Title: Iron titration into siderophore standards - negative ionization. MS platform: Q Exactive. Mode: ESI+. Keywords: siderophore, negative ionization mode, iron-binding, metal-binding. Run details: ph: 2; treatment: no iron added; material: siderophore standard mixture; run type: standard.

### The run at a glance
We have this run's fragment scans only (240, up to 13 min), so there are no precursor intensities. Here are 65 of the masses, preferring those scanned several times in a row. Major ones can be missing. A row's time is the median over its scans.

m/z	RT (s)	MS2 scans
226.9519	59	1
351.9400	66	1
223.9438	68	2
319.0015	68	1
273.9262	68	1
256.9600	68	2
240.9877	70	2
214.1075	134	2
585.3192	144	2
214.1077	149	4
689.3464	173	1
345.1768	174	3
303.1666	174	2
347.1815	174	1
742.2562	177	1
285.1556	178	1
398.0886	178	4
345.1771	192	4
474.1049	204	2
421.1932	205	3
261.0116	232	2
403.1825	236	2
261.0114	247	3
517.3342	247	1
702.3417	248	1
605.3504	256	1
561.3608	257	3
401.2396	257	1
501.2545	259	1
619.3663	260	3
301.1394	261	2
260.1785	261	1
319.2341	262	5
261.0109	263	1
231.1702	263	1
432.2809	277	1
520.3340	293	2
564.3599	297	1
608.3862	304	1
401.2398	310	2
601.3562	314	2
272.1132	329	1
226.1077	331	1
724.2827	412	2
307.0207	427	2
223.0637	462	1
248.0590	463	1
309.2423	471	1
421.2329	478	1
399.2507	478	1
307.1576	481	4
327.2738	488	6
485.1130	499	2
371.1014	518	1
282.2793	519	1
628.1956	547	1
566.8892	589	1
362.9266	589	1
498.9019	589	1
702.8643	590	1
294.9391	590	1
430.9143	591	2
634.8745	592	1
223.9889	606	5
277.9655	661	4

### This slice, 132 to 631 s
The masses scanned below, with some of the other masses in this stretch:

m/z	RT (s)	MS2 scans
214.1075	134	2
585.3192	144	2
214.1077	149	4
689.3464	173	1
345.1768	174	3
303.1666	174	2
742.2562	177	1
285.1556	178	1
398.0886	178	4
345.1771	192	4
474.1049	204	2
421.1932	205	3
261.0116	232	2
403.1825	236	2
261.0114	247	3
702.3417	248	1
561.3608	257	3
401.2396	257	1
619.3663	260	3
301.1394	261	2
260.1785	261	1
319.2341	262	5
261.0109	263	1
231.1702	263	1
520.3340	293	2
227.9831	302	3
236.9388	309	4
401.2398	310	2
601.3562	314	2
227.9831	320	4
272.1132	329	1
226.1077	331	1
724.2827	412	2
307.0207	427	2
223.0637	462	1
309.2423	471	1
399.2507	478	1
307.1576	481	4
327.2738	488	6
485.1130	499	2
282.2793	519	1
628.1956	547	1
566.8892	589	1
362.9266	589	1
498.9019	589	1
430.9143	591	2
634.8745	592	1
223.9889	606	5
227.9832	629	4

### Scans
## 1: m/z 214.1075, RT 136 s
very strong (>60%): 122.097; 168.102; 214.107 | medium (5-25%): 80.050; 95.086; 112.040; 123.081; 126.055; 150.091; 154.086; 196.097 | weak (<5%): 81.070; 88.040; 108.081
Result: Neutral losses: H2O (water) to 196.097, CH2O2 (formic acid (or H2O + CO)) to 168.102, C4H8O2 (C4H8O2) to 126.055. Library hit: kainic acid; C10H15NO4; [M+H]+; C=C(C)C1CNC(C(=O)O)C1CC(=O)O. Stereochemistry is not determined. Compound class: Carboxylic acids and derivatives.

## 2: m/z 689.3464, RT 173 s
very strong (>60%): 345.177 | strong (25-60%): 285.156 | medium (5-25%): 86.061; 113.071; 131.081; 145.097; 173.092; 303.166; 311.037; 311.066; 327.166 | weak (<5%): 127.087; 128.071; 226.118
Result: Fragment formulas: 303.166 C12H23N4O5+, 131.081 C5H11N2O2+, 86.061 C4H8NO+. The ion is C28H49N8O12+. Class: Carboxylic acids and derivatives.

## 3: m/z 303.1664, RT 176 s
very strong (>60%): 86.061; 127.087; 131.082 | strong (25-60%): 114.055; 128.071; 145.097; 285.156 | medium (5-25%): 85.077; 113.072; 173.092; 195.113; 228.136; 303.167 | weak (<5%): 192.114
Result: Fragments: 131.082 C5H11N2O2+, 127.087 C6H11N2O+, 86.061 C4H8NO+. The ion is C12H23N4O5+. Class: Carboxylic acids and derivatives.

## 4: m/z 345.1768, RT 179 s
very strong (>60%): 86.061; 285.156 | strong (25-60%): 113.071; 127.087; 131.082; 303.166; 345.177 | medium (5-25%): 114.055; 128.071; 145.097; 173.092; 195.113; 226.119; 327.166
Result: Fragments: 303.166 C12H23N4O5+, 285.156 C12H21N4O4+, 131.082 C5H11N2O2+, 127.087 C6H11N2O+, 113.071 C5H9N2O+, 86.061 C4H8NO+. Level 3: C14H24N4O6 | [M+H]+ | Rhodotorulic acid or isomer | CC(=O)N(O)CCCC1NC(=O)C(CCCN(O)C(C)=O)NC1=O. Compound class: Organic acids and derivatives / Carboxylic acids and derivatives.

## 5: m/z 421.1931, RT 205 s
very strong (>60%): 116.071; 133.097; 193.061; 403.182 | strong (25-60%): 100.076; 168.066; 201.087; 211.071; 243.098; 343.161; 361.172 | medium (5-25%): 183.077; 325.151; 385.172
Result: Fragment formulas: 193.061 C9H9N2O3+, 116.071 C5H10NO2+. [M+H]+ of Schizokinen (C16H28N4O9); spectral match. CC(=O)N(O)CCCNC(=O)CC(O)(CC(=O)NCCCN(O)C(C)=O)C(=O)O Regioisomers cannot be ruled out by MS2. (Lipids and lipid-like molecules > Fatty Acyls)

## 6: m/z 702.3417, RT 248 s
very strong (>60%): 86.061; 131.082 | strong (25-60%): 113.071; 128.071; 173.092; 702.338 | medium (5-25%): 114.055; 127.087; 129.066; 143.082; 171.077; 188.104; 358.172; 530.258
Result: Peaks explained: 131.082 C5H11N2O2+, 86.061 C4H8NO+. Likely formula C28H47N9O12 ([M+H]+, ion C28H48N9O12+). Class: Carboxylic acids and derivatives.
Chance of each structure for C28H47N9O12 [M+H]+:
- CC(=O)N(O)CCCC1NC(=O)CNC(=O)CNC(=O)C(C)NC(=O)C(CCCN(O)C(C)=O)NC(=O)C(CCCN(O)C(C)=O)NC1=O (in silico): 0.15
- CC(=O)N(O)CCCC1N=C(O)CN=C(O)C(C)N=C(O)CN=C(O)C(CCCN(O)C(C)=O)N=C(O)C(CCCN(O)C(C)=O)N=C1O: 0.05
- other: 0.80

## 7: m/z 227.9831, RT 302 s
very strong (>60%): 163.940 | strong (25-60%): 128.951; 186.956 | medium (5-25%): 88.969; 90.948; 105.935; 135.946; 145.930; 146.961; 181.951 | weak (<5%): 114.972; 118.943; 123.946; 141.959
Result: Likely inorganic or metal-containing ion.

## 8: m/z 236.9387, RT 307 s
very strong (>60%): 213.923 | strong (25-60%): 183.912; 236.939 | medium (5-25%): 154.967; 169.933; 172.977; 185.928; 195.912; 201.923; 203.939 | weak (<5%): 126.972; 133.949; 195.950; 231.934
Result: Likely inorganic or metal-containing ion.

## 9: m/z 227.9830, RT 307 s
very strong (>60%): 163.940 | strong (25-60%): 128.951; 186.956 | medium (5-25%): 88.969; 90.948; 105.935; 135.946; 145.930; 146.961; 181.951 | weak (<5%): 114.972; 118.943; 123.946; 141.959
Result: Likely inorganic or metal-containing ion.

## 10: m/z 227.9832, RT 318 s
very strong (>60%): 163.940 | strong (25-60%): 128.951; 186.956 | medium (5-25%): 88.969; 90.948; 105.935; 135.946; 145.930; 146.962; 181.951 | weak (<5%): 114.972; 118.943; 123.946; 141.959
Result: Likely inorganic or metal-containing ion.

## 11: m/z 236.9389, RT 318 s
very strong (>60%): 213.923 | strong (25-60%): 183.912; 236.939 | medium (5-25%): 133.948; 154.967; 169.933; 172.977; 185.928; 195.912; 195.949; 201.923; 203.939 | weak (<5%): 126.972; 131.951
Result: Likely inorganic or metal-containing ion.

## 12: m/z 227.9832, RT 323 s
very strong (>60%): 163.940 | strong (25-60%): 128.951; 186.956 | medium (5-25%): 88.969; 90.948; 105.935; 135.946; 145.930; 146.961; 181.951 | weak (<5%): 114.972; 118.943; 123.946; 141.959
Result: Likely inorganic or metal-containing ion.

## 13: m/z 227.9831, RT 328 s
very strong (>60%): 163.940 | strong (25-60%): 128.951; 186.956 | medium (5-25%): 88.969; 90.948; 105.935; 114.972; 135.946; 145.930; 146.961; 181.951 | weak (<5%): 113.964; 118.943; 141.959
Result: Likely inorganic or metal-containing ion.

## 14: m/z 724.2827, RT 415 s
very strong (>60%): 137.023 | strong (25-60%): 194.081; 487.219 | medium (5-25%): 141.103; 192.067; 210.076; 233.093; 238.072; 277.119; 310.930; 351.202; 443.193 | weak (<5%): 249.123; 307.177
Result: Peaks explained: 210.076 C10H12NO4+, 194.081 C10H12NO3+, 141.103 C7H13N2O+, 137.023 C7H5O3+. Ion formula probably C35H42N5O12+.

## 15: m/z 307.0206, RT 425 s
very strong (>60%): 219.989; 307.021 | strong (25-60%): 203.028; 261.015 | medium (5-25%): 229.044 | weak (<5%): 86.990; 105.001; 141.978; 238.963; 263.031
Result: Fragments: 263.031 C12H11N2OS2+, 261.015 C12H9N2OS2+, 229.044 C12H9N2OS+, 219.989 C10H6NOS2+, 203.028 C10H7N2OS+, 141.978 C5H4NS2+. [M+H]+ of C13H10N2O3S2; best candidate, uncertain: O=C(O)C1CSC(c2csc(-c3ccccc3O)n2)=N1. Class: Carboxylic acids and derivatives.
Chance of each structure for C13H10N2O3S2 [M+H]+:
- O=C(O)C1CSC(c2csc(-c3ccccc3O)n2)=N1: 0.55
- C=COc1ccc2nc(C3=NC(C(=O)O)CS3)sc2c1: 0.06
- O=C(O)C1CSC(C=Cc2nc3ccc(O)cc3s2)=N1: 0.03
- other: 0.36

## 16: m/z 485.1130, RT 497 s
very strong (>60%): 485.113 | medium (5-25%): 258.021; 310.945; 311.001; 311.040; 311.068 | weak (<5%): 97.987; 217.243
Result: Ion formula probably C23H21F3N2NaO3S+. This ion alone may not settle the call.

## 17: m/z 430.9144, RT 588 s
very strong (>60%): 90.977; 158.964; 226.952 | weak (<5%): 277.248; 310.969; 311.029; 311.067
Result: Likely salt cluster ion.

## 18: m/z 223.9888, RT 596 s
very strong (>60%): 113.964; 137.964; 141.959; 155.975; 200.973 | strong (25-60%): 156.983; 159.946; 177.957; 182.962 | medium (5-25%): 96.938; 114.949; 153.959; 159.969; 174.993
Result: Likely inorganic or metal-containing ion.

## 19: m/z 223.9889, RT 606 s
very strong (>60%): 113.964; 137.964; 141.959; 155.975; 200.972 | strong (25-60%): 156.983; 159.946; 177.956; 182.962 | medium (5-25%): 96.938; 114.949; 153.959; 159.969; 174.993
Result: Likely inorganic or metal-containing ion.

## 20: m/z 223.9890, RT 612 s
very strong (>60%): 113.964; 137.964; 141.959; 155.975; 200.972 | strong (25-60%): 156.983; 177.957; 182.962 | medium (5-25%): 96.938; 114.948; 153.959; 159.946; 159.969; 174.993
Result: Likely inorganic or metal-containing ion.

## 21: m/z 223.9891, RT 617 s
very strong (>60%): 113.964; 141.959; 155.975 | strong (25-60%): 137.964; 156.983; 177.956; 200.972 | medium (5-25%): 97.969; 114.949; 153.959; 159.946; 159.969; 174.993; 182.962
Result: Likely inorganic or metal-containing ion.

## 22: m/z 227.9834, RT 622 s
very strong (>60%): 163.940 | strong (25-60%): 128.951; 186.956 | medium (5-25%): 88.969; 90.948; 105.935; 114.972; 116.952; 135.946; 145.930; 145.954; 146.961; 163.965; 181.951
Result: Likely inorganic or metal-containing ion.

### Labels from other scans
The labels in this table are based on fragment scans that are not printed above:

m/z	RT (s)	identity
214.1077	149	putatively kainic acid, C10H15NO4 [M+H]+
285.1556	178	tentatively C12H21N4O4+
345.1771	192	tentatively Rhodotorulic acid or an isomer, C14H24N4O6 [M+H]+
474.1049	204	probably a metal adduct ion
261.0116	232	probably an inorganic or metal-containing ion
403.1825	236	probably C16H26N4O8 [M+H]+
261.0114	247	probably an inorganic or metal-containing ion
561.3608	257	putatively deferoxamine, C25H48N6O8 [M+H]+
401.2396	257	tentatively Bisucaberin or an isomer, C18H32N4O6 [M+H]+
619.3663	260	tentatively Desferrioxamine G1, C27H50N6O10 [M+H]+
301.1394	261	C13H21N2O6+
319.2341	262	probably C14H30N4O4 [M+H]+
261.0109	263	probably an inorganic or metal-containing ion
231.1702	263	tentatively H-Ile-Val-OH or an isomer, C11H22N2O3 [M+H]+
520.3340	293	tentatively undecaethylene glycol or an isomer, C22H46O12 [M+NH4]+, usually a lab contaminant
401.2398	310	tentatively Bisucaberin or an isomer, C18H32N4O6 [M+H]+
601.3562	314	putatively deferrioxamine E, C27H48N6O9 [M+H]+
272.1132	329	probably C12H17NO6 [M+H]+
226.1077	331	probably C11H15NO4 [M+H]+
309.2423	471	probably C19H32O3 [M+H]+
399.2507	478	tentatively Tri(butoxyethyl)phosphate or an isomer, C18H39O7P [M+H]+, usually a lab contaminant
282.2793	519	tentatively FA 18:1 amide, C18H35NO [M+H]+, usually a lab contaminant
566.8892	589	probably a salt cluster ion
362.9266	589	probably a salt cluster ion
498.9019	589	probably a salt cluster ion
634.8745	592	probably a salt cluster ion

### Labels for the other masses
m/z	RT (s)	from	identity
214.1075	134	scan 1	putatively kainic acid, C10H15NO4 [M+H]+
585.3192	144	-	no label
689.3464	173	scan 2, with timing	probably [2M+H]+ of the molecule that gives 345.1768 (tentatively Rhodotorulic acid or an isomer)
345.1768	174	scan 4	tentatively Rhodotorulic acid or an isomer, C14H24N4O6 [M+H]+
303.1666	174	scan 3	C12H23N4O5+
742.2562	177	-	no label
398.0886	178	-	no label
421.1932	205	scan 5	putatively Schizokinen, C16H28N4O9 [M+H]+
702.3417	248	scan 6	probably C28H47N9O12 [M+H]+
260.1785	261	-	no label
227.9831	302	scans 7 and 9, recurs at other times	probably an inorganic or metal-containing ion (perhaps background, or a peak's tail)
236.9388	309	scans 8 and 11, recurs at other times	probably an inorganic or metal-containing ion (perhaps background, or a peak's tail)
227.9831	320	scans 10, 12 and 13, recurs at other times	probably an inorganic or metal-containing ion (perhaps background, or a peak's tail)
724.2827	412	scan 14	tentatively C35H42N5O12+
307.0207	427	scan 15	tentatively O=C(O)C1CSC(c2csc(-c3ccccc3O)n2)=N1, C13H10N2O3S2 [M+H]+
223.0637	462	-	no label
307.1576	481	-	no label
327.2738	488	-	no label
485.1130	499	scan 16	tentatively C23H21F3N2NaO3S+
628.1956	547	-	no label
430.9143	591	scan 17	probably a salt cluster ion
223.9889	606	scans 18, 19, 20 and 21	probably an inorganic or metal-containing ion
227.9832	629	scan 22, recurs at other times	probably an inorganic or metal-containing ion (perhaps background, or a peak's tail)

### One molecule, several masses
- At 174 s, 2 masses probably come from one molecule, tentatively Rhodotorulic acid or an isomer (C14H24N4O6): 345.1768 [M+H]+ and 689.3464 [2M+H]+.